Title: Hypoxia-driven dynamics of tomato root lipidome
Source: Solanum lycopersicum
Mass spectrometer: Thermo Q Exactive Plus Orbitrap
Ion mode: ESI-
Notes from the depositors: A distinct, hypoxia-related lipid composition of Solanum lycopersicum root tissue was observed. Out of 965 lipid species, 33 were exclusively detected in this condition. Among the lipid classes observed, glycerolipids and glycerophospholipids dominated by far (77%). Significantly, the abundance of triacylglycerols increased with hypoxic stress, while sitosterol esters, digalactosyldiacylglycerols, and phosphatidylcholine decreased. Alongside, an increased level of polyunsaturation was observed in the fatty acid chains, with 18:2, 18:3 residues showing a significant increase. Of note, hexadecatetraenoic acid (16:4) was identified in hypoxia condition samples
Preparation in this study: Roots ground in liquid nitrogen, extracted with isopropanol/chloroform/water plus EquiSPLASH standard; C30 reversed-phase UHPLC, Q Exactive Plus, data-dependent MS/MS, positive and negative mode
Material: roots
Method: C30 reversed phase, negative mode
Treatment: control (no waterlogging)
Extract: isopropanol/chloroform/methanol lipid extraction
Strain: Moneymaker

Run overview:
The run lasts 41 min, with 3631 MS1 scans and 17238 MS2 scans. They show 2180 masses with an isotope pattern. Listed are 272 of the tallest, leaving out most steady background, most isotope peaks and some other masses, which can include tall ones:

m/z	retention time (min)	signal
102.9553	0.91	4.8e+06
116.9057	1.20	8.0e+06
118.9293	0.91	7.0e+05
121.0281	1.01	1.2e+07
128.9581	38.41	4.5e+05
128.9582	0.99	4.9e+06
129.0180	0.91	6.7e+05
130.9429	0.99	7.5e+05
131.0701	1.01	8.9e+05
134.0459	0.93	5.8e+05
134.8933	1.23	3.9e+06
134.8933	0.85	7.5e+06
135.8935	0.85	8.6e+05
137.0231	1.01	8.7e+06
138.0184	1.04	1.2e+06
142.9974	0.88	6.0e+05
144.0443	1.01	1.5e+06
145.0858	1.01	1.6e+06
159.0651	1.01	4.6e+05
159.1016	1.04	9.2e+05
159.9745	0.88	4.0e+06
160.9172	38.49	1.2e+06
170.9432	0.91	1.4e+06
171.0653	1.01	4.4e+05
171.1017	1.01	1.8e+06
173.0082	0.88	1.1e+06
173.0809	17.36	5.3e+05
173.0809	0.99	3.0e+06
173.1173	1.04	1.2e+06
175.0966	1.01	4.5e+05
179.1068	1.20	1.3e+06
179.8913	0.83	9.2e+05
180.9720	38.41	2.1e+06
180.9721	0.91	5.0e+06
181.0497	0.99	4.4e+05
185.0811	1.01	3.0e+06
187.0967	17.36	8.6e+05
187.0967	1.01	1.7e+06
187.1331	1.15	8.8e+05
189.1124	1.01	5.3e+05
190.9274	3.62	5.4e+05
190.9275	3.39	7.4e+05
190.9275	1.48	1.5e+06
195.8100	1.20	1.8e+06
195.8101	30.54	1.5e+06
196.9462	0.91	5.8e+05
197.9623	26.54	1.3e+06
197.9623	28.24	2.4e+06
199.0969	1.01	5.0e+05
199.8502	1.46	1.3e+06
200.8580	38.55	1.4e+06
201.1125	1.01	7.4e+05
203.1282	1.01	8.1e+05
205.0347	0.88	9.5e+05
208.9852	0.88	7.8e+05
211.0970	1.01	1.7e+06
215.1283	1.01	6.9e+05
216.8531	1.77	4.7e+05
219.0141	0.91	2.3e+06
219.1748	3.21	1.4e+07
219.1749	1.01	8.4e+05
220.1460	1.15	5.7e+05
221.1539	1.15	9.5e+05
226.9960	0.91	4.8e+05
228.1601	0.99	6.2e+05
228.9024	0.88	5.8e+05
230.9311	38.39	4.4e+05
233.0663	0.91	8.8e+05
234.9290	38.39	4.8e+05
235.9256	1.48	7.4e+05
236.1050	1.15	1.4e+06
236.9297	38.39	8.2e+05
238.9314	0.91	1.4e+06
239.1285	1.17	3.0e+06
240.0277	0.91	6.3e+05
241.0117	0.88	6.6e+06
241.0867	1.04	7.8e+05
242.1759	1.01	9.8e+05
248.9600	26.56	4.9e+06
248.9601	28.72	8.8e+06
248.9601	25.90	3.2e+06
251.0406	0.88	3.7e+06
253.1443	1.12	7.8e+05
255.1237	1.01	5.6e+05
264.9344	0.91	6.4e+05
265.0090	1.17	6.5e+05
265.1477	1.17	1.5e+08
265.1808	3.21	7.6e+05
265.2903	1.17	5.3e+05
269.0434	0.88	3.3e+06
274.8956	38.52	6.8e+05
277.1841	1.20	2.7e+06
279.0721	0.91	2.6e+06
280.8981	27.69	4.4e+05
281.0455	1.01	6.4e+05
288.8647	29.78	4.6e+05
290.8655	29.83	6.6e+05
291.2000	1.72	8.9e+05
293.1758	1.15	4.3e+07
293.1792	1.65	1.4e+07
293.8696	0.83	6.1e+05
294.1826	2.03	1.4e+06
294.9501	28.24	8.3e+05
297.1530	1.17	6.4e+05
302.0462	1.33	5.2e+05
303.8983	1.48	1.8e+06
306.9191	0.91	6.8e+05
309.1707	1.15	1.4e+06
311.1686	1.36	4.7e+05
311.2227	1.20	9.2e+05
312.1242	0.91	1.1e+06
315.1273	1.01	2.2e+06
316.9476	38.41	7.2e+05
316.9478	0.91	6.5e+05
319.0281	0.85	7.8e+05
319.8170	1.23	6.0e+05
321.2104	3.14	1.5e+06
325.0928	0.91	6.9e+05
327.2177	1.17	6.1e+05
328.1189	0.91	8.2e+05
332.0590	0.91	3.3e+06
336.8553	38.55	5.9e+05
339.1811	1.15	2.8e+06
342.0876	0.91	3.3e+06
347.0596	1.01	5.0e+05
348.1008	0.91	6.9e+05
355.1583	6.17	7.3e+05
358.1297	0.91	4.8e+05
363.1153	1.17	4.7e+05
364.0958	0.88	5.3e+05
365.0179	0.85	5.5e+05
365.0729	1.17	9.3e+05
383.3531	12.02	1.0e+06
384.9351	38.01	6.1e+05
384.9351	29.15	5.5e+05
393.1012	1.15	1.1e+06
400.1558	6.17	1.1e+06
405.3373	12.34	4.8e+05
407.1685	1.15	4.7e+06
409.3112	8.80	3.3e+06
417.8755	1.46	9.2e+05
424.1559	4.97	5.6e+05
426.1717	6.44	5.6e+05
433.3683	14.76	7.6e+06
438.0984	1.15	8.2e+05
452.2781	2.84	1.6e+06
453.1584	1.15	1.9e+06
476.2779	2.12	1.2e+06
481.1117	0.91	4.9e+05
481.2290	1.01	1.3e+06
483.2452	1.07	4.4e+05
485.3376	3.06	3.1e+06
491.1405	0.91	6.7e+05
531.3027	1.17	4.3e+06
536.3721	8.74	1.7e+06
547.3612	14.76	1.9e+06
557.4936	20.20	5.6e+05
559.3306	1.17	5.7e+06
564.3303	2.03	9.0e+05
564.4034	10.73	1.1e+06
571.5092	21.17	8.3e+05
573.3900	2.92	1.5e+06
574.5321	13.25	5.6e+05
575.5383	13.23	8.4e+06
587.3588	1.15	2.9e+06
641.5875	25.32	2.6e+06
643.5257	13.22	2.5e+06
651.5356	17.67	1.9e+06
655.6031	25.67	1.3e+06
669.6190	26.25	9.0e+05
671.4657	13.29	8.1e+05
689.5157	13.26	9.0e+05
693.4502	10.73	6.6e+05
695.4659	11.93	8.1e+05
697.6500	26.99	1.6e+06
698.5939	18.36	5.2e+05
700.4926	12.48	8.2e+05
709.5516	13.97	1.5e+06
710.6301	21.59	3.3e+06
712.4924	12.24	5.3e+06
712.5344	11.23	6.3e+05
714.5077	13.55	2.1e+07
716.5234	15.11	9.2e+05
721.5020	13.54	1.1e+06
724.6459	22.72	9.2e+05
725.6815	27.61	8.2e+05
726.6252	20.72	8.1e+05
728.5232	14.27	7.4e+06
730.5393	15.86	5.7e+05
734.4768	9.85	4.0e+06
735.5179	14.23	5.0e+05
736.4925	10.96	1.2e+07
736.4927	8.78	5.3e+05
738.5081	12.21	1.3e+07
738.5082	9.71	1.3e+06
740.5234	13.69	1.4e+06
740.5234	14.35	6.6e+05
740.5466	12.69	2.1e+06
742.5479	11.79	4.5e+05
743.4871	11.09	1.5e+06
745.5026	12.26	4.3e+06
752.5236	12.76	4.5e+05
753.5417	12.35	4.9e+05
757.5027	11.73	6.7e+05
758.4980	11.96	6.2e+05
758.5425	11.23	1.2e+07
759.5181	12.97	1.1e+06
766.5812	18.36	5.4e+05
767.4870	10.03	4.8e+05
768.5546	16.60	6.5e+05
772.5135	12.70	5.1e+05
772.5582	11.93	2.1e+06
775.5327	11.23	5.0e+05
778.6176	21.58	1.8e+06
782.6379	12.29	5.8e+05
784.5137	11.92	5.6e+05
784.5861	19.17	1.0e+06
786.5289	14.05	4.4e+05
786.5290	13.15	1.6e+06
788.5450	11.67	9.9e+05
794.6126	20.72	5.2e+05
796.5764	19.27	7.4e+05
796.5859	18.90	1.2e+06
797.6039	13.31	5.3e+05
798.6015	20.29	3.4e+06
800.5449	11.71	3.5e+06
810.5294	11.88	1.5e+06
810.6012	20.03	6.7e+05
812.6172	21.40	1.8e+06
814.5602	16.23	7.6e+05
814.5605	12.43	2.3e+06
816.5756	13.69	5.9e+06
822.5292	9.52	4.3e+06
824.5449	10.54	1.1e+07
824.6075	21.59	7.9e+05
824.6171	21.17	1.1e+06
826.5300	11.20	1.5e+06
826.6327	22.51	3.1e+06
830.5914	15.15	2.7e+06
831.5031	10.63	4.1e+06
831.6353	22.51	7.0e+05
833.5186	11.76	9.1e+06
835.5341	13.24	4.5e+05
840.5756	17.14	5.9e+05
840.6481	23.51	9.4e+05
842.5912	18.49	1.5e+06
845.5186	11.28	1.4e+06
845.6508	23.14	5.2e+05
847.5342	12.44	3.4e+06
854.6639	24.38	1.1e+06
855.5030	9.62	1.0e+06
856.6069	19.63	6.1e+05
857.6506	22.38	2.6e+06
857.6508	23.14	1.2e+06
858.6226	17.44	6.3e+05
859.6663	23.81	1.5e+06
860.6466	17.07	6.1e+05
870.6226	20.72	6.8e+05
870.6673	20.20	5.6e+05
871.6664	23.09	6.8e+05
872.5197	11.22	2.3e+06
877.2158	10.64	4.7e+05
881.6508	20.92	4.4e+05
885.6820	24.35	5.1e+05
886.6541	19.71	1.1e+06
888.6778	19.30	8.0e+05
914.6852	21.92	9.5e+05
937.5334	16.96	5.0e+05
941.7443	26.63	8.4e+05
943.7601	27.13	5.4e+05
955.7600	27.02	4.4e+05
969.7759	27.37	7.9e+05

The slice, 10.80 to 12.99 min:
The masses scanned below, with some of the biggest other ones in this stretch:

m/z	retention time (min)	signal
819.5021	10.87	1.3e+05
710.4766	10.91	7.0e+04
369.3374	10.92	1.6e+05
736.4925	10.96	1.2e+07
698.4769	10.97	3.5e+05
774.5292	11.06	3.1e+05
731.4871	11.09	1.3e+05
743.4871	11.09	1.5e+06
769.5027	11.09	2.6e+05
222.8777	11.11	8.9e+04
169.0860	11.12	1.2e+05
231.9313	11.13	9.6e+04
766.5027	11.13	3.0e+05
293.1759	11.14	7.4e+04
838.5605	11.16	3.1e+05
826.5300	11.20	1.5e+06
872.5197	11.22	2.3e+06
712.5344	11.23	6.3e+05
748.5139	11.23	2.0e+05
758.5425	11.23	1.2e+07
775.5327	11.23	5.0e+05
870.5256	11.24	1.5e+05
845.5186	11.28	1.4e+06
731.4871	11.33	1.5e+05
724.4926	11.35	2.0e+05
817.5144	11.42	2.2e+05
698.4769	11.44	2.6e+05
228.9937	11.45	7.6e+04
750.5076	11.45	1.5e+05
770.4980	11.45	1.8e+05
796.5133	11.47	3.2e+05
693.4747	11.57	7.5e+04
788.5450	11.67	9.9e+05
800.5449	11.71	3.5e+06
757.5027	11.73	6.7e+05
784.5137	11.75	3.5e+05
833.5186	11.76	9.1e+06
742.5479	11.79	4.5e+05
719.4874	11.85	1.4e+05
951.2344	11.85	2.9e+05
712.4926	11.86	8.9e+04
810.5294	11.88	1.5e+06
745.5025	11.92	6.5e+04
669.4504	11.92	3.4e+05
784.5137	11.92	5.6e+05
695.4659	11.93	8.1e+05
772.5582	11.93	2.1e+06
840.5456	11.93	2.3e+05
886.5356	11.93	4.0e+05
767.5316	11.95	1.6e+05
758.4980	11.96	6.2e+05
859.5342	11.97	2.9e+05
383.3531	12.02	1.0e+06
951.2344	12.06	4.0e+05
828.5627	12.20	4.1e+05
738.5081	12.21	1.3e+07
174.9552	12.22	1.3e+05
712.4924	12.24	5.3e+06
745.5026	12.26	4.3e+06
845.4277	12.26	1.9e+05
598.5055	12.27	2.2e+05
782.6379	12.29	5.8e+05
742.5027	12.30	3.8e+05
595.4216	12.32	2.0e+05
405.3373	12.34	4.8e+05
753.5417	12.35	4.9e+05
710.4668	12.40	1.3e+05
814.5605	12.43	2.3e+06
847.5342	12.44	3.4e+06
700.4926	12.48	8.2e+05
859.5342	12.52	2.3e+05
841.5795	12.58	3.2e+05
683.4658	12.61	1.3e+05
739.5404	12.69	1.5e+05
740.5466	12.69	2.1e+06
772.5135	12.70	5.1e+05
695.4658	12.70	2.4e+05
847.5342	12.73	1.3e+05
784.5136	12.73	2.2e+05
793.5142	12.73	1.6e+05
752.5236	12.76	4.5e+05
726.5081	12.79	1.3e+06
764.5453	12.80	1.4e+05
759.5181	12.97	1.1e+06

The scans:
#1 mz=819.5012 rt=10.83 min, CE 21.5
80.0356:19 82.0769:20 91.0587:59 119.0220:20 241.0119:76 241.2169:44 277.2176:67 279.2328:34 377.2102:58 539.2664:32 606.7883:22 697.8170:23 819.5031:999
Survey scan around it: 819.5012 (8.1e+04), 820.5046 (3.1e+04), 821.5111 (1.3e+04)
Lipid: PI 15:0_18:2 (C42H77O13P, [M-H]-).
Assigned peaks:
  241.0119 C6H10O8P-
  241.2169 C15H29O2-
  277.2176 C18H29O2-
  279.2328 C18H31O2-
  377.2102 C18H34O6P-
  819.5031 precursor

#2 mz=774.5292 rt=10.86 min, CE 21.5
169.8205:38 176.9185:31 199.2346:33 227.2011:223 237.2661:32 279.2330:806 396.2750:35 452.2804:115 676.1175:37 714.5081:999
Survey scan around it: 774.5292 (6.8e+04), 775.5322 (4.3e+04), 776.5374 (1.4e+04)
The fragments point to phosphatidylcholine: PC 14:0_18:2, C40H76NO8P, [M+HCOO]-.
Assigned peaks:
  227.2011 C14H27O2-
  279.2330 C18H31O2-
  714.5081 C39H73NO8P- loss of C2H4O2

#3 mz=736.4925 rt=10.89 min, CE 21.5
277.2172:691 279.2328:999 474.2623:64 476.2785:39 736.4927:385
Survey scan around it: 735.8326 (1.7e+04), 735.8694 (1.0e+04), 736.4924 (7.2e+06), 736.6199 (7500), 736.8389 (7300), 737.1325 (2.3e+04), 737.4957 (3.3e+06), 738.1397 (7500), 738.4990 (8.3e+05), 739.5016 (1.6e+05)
Lipid: PE 18:2_18:3 (C41H72NO8P, [M-H]-).
Assigned peaks:
  277.2172 C18H29O2-
  279.2328 C18H31O2-
  474.2623 C23H41NO7P-
  736.4927 precursor

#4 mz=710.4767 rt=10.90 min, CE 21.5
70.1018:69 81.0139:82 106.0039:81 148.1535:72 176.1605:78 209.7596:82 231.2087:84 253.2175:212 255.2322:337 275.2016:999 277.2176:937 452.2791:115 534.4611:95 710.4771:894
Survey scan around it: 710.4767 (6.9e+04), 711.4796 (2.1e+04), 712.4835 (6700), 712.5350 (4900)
Likely formula C39H70NO8P ([M-H]-, ion C39H69NO8P-).
Assigned peaks:
  253.2175 C16H29O2-
  255.2322 C16H31O2-
  275.2016 C18H27O2-
  277.2176 C18H29O2-
  452.2791 C21H43NO7P-
  710.4771 precursor

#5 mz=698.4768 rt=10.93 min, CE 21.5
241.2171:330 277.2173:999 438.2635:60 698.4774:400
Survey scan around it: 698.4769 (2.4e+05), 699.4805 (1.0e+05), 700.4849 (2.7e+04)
[M-H]- of PE 15:0_18:3, C38H70NO8P (rule-based lipid annotation).
Assigned peaks:
  241.2171 C15H29O2-
  277.2173 C18H29O2-
  698.4774 precursor

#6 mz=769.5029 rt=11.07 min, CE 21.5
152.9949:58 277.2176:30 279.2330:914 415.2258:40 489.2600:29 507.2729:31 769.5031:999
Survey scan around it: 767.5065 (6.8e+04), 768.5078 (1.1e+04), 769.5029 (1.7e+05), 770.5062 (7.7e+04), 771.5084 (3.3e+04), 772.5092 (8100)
phosphatidylglycerol (or its isomer BMP); PG 18:2_18:2; C42H75O10P; [M-H]-.
Assigned peaks:
  152.9949 C3H6O5P-
  279.2330 C18H31O2-
  415.2258 C21H36O6P-
  769.5031 precursor

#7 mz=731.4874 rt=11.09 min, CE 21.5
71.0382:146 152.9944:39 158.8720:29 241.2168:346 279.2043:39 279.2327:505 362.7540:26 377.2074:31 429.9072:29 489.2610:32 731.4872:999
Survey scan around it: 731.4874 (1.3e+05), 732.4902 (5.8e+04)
Level 3: PG 15:0_18:2 | C39H73O10P | [M-H]-.
Assigned peaks:
  241.2168 C15H29O2-
  279.2327 C18H31O2-
  489.2610 C24H42O8P-
  731.4872 precursor

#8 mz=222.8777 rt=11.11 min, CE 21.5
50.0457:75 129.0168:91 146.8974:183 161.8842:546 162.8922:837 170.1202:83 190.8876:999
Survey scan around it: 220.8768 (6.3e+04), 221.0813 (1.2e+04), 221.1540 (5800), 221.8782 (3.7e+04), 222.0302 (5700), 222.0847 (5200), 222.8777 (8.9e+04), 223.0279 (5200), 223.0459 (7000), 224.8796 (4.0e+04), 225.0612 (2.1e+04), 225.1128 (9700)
Reads as inorganic or metal-containing ion.

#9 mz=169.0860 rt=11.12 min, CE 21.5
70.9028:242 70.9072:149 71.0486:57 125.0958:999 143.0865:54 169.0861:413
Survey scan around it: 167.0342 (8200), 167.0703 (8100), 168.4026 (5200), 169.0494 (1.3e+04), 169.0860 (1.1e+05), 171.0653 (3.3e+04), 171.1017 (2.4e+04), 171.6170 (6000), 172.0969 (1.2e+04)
Precursor loses CO2 to 125.0958.

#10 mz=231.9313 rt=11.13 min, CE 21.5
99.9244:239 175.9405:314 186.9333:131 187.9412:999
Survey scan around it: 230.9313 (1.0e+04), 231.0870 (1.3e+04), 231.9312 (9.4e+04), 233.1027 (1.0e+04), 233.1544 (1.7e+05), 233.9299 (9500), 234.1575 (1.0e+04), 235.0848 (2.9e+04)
Reads as inorganic or metal-containing ion.

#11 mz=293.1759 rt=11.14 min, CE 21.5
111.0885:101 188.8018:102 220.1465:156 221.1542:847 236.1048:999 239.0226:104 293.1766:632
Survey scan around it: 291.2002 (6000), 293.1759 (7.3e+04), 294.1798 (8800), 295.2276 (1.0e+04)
Composition C17H25O4-; not identified further.
Assigned peaks:
  220.1465 C14H20O2-•
  221.1542 C14H21O2- loss of C3H4O2
  236.1048 C13H16O4-•
  293.1766 precursor

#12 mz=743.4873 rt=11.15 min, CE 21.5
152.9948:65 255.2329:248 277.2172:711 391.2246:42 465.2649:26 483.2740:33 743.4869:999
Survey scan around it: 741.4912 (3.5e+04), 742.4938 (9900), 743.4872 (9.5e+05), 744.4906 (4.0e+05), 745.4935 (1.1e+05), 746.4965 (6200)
Level 3: PG 16:0_18:3 | C40H73O10P | [M-H]-. Chain lengths come from the fragments; sn-positions and double-bond positions are open.
Assigned peaks:
  152.9948 C3H6O5P-
  255.2329 C16H31O2-
  277.2172 C18H29O2-
  391.2246 C19H36O6P-
  743.4869 precursor

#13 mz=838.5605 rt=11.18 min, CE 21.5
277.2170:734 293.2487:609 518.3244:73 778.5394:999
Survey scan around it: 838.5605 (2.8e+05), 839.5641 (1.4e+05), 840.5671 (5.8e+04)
The fragments point to phosphatidylcholine: PC 18:3_19:2, C45H80NO8P, [M+HCOO]-.
Assigned peaks:
  277.2170 C18H29O2-
  293.2487 C19H33O2-
  518.3244 C26H49NO7P-
  778.5394 C44H77NO8P- loss of C2H4O2

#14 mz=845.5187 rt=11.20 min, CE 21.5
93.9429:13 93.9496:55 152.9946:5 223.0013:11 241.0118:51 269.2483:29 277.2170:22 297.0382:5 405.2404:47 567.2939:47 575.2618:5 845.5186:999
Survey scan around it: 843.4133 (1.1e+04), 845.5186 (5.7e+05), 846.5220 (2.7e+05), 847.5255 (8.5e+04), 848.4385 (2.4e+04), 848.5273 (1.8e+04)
Lipid: PI 17:0_18:3 (C44H79O13P, [M-H]-).
Assigned peaks:
  223.0013 C6H8O7P-
  241.0118 C6H10O8P-
  269.2483 C17H33O2-
  277.2170 C18H29O2-
  297.0382 C9H14O9P-
  405.2404 C20H38O6P-
  567.2939 C26H48O11P-
  575.2618 C27H44O11P-
  845.5186 precursor

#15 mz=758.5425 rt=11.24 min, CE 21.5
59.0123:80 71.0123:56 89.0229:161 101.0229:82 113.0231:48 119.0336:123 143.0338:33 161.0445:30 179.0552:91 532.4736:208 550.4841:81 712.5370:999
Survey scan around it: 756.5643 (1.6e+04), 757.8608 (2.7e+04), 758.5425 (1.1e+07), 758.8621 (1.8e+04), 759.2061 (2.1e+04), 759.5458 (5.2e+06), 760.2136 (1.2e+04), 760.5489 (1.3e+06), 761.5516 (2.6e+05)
Composition C41H76NO11-; not identified further. Likely class: Sphingolipids.
Assigned peaks:
  179.0552 C6H11O6-
  532.4736 C34H62NO3-
  550.4841 C34H64NO4-
  712.5370 C40H74NO9- loss of CH2O2

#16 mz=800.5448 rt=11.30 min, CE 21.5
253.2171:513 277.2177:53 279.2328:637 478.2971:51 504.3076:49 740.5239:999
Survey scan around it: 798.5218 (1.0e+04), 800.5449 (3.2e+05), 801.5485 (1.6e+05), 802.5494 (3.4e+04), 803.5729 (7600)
PC 16:1_18:2, C42H78NO8P, [M+HCOO]-; phosphatidylcholine by its class-specific fragments.
Assigned peaks:
  253.2171 C16H29O2-
  277.2177 C18H29O2-
  279.2328 C18H31O2-
  504.3076 C25H47NO7P-
  740.5239 C41H75NO8P- loss of C2H4O2

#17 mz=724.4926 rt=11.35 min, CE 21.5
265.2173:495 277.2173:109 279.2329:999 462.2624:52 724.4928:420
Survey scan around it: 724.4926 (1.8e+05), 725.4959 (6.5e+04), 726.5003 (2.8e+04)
[M-H]- of PE 17:2_18:2, C40H72NO8P (rule-based lipid annotation).
Assigned peaks:
  265.2173 C17H29O2-
  277.2173 C18H29O2-
  279.2329 C18H31O2-
  462.2624 C22H41NO7P-
  724.4928 precursor

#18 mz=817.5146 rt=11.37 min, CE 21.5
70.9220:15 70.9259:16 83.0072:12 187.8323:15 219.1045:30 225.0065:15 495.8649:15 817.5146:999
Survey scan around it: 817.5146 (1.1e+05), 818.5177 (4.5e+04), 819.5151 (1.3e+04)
SQDG 34:2, C43H78O12S, [M-H]-; sulfoquinovosyldiacylglycerol by its class-specific fragments.
Assigned peaks:
  225.0065 C6H9O7S-
  817.5146 precursor

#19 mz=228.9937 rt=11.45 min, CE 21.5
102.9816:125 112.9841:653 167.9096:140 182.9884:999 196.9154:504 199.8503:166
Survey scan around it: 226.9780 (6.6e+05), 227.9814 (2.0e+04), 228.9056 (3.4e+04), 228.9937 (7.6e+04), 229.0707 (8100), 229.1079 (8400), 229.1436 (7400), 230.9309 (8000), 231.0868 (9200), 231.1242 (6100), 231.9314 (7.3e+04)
Tentative composition C4H3F6O4-. Another ion of the same compound would help confirm this.

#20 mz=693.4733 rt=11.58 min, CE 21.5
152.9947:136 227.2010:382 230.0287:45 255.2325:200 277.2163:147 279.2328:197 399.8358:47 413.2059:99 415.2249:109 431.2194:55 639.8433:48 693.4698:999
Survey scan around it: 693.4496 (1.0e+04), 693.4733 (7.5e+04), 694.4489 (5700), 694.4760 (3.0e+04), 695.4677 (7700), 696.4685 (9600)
PG 14:0_16:0, C36H71O10P, [M-H]-; phosphatidylglycerol (or its isomer BMP) by its class-specific fragments.
Assigned peaks:
  152.9947 C3H6O5P-
  227.2010 C14H27O2-
  255.2325 C16H31O2-
  277.2163 C18H29O2-
  279.2328 C18H31O2-
  693.4698 precursor

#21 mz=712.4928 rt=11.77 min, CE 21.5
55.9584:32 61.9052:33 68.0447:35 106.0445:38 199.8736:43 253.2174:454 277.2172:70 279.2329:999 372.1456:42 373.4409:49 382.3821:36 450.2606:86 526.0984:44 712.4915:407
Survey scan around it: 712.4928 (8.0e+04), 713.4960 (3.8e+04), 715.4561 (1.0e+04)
Likely formula C39H72NO8P ([M-H]-, ion C39H71NO8P-). Likely class: Glycerophospholipids.
Assigned peaks:
  253.2174 C16H29O2-
  277.2172 C18H29O2-
  279.2329 C18H31O2-
  712.4915 precursor

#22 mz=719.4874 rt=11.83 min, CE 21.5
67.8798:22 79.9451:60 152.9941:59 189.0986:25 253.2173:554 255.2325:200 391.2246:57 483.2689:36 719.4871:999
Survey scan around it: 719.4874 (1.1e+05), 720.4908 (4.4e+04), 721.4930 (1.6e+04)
Likely formula C38H73O10P ([M-H]-, ion C38H72O10P-). Likely class: Glycerophospholipids.
Assigned peaks:
  253.2173 C16H29O2-
  255.2325 C16H31O2-
  391.2246 C19H36O6P-
  719.4871 precursor

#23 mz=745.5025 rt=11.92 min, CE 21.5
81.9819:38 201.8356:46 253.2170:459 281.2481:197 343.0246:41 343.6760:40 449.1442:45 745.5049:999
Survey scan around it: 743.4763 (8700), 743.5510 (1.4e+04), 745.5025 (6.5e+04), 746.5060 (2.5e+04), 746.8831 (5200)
Tentative composition C40H74O10P-.
Assigned peaks:
  253.2170 C16H29O2-
  281.2481 C18H33O2-
  745.5049 precursor

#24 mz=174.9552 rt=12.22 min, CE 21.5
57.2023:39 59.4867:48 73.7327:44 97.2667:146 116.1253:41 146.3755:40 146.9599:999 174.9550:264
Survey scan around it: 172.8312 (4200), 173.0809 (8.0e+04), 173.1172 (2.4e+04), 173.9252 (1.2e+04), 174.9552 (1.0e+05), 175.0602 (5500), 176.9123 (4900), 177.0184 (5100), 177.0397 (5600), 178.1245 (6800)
Reads as inorganic or metal-containing ion. A better scan would help confirm this.

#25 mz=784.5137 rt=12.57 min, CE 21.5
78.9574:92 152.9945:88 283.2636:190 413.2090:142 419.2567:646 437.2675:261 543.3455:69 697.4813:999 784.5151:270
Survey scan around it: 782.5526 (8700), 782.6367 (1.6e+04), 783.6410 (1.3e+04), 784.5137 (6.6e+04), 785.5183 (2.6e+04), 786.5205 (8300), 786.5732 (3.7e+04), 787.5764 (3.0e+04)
Composition C42H75NO10P-; not identified further. Likely class: Glycerophospholipids.
Assigned peaks:
  283.2636 C18H35O2-
  413.2090 C21H34O6P-
  419.2567 C21H40O6P-
  437.2675 C21H42O7P-
  543.3455 C29H52O7P-
  697.4813 C39H70O8P- loss of C3H5NO2
  784.5151 precursor

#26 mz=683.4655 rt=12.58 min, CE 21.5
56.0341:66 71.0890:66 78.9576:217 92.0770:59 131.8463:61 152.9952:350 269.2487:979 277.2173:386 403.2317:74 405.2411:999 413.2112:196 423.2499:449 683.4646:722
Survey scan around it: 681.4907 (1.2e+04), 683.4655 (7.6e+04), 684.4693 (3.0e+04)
Fragments are those of a phosphatidic acid. Mass fits PA 17:0_18:3, C38H69O8P, as [M-H]-.
Assigned peaks:
  152.9952 C3H6O5P-
  269.2487 C17H33O2-
  277.2173 C18H29O2-
  405.2411 C20H38O6P-
  683.4646 precursor

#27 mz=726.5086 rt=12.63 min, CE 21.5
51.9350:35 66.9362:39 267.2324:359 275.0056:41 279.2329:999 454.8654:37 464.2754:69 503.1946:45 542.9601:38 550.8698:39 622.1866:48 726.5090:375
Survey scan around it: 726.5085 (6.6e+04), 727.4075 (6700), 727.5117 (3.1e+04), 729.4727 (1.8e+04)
Likely formula C40H74NO8P ([M-H]-, ion C40H73NO8P-). Likely class: Glycerophospholipids.
Assigned peaks:
  267.2324 C17H31O2-
  279.2329 C18H31O2-
  726.5090 precursor

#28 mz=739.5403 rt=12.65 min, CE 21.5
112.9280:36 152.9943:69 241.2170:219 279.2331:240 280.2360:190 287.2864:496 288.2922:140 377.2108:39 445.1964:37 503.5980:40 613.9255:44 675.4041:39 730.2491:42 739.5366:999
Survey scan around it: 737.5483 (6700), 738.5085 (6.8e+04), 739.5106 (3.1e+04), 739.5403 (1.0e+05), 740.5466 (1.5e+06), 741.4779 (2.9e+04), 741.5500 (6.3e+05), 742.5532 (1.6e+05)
No annotation.

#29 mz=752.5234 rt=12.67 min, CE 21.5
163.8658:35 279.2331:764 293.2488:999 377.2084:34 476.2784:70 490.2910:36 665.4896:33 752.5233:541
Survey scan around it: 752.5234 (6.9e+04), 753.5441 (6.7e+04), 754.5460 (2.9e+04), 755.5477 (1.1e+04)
Likely formula C42H76NO8P ([M-H]-, ion C42H75NO8P-). Likely class: Glycerophospholipids.
Assigned peaks:
  279.2331 C18H31O2-
  293.2488 C19H33O2-
  476.2784 C23H43NO7P-
  752.5233 precursor

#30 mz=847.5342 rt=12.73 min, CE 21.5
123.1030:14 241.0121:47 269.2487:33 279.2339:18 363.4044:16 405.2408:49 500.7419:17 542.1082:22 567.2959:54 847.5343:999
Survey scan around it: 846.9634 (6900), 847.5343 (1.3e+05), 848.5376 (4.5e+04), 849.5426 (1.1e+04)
[M-H]- of PI 17:0_18:2, C44H81O13P (rule-based lipid annotation). Double-bond positions are not determined.
Assigned peaks:
  241.0121 C6H10O8P-
  269.2487 C17H33O2-
  405.2408 C20H38O6P-
  847.5343 precursor

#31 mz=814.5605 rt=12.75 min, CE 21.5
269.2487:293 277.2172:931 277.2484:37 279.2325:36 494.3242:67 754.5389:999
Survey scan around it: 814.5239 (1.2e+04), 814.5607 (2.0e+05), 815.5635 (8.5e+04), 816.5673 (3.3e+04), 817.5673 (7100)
Lipid: PC 17:0_18:3 (C43H80NO8P, [M+HCOO]-).
Assigned peaks:
  269.2487 C17H33O2-
  277.2172 C18H29O2-
  494.3242 C24H49NO7P-
  754.5389 C42H77NO8P- loss of C2H4O2

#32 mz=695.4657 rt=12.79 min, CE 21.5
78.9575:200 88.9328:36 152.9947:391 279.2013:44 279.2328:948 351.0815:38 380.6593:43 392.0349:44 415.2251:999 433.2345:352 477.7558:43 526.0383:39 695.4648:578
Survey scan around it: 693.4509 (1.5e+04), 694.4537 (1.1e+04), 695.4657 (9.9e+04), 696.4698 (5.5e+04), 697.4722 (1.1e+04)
Lipid: PA 18:2_18:2 (C39H69O8P, [M-H]-). Double-bond positions are not determined.
Assigned peaks:
  152.9947 C3H6O5P-
  279.2328 C18H31O2-
  415.2251 C21H36O6P-
  433.2345 C21H38O7P-
  695.4648 precursor

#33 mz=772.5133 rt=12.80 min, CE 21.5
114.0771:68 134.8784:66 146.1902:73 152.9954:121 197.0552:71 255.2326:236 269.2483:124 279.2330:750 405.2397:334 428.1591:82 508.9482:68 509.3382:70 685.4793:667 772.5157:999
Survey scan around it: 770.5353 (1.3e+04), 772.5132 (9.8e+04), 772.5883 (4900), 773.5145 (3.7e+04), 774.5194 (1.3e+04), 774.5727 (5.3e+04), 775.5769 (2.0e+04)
Level 3: PS 17:0_18:2 | C41H76NO10P | [M-H]-.
Assigned peaks:
  152.9954 C3H6O5P-
  255.2326 C16H31O2-
  269.2483 C17H33O2-
  279.2330 C18H31O2-
  405.2397 C20H38O6P-
  428.1591 C20H29O8P-•
  509.3382 C29H50O5P-
  685.4793 C38H70O8P- loss of C3H5NO2
  772.5157 precursor

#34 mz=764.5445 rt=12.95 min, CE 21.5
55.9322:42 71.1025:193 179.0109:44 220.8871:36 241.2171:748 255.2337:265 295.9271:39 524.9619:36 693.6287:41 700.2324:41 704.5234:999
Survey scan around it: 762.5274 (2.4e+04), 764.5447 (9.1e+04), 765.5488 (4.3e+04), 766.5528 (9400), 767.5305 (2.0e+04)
phosphatidylcholine; PC 15:0_16:0; C39H78NO8P; [M+HCOO]-.
Assigned peaks:
  179.0109 C5H8O5P-
  241.2171 C15H29O2-
  255.2337 C16H31O2-
  704.5234 C38H75NO8P- loss of C2H4O2

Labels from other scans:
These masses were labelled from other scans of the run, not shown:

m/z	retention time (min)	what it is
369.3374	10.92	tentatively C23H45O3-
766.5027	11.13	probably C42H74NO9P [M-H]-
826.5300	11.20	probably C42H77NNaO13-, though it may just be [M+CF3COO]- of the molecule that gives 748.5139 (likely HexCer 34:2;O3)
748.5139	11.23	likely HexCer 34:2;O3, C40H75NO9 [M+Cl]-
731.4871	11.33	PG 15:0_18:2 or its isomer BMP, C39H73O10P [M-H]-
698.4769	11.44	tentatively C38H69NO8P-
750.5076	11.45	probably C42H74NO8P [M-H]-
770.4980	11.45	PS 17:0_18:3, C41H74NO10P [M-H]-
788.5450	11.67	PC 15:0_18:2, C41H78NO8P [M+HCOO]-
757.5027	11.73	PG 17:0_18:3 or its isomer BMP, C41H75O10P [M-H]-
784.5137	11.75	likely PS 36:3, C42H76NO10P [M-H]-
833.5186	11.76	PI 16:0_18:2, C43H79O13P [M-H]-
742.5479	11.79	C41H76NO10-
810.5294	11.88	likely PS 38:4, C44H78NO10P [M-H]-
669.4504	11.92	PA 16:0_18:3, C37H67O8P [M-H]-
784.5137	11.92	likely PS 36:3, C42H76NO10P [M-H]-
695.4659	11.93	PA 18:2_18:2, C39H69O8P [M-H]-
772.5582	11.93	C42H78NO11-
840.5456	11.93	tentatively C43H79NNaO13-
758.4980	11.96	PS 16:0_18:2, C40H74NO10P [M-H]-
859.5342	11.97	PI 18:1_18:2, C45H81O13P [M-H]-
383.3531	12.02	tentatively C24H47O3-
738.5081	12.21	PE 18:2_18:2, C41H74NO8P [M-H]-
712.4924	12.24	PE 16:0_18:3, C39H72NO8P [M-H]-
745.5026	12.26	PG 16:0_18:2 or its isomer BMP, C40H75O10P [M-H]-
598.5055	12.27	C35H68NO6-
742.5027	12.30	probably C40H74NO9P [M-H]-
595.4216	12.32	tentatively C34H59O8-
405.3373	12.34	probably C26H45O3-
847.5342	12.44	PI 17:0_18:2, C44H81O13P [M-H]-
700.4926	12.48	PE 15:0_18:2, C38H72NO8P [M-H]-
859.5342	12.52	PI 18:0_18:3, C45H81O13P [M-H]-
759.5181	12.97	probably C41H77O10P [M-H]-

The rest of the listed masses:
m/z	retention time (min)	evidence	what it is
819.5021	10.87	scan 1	PI 15:0_18:2, C42H77O13P [M-H]-
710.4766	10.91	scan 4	probably C39H70NO8P [M-H]-
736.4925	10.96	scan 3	PE 18:2_18:3, C41H72NO8P [M-H]-
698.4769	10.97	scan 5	PE 15:0_18:3, C38H70NO8P [M-H]-
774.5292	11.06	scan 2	PC 14:0_18:2, C40H76NO8P [M+HCOO]-
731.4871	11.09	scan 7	PG 15:0_18:2 or its isomer BMP, C39H73O10P [M-H]-
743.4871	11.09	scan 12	PG 16:0_18:3 or its isomer BMP, C40H73O10P [M-H]-
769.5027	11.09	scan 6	PG 18:2_18:2 or its isomer BMP, C42H75O10P [M-H]-
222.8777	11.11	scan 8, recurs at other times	probably an inorganic or metal-containing ion (perhaps background, or a peak's tail)
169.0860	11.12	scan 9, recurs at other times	not assigned (perhaps background, or a peak's tail)
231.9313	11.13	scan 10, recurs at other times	probably an inorganic or metal-containing ion (perhaps background, or a peak's tail)
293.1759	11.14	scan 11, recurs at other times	C17H25O4- (perhaps background, or a peak's tail)
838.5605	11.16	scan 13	PC 18:3_19:2, C45H80NO8P [M+HCOO]-
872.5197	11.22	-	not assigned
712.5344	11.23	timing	probably [M-H]- of the molecule that gives 748.5139 (likely HexCer 34:2;O3)
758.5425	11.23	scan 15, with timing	probably [M+HCOO]- of the molecule that gives 748.5139 (likely HexCer 34:2;O3)
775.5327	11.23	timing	probably [M+NO3]- of the molecule that gives 748.5139 (likely HexCer 34:2;O3)
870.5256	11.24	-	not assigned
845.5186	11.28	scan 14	PI 17:0_18:3, C44H79O13P [M-H]-
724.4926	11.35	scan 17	PE 17:2_18:2, C40H72NO8P [M-H]-
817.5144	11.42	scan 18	SQDG 34:2, C43H78O12S [M-H]-
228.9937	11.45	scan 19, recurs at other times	tentatively C4H3F6O4- (perhaps background, or a peak's tail)
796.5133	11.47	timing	probably [M+HCOO]- of the molecule that gives 750.5076 (C42H74NO8P)
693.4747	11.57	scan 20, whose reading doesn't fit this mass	not assigned
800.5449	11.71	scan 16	PC 16:1_18:2, C42H78NO8P [M+HCOO]-
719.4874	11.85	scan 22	probably C38H73O10P [M-H]-
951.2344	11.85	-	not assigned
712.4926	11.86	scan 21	probably C39H72NO8P [M-H]-
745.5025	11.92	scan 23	tentatively C40H74O10P-
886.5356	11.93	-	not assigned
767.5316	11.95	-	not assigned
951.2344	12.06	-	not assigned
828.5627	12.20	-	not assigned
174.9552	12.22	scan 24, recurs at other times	probably an inorganic or metal-containing ion (perhaps background, or a peak's tail)
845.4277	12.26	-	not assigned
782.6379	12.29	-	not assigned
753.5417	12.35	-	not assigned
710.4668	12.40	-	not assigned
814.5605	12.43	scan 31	PC 17:0_18:3, C43H80NO8P [M+HCOO]-
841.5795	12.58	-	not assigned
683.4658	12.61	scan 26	PA 17:0_18:3, C38H69O8P [M-H]-
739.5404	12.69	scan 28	not assigned
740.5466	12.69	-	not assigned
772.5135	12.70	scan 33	PS 17:0_18:2, C41H76NO10P [M-H]-
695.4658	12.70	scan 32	PA 18:2_18:2, C39H69O8P [M-H]-
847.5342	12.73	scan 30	PI 17:0_18:2, C44H81O13P [M-H]-
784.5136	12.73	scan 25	C42H75NO10P-
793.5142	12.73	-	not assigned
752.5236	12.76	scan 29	probably C42H76NO8P [M-H]-
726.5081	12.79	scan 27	probably C40H74NO8P [M-H]-
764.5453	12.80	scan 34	PC 15:0_16:0, C39H78NO8P [M+HCOO]-

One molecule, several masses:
- At 11.23 min, 4 masses probably come from one molecule, likely HexCer 34:2;O3 (C40H75NO9): 748.5139 [M+Cl]-, 712.5344 [M-H]-, 758.5425 [M+HCOO]- and 775.5327 [M+NO3]-.
- At 11.45 min, 2 masses probably come from one molecule, C42H74NO8P: 750.5076 [M-H]- and 796.5133 [M+HCOO]-.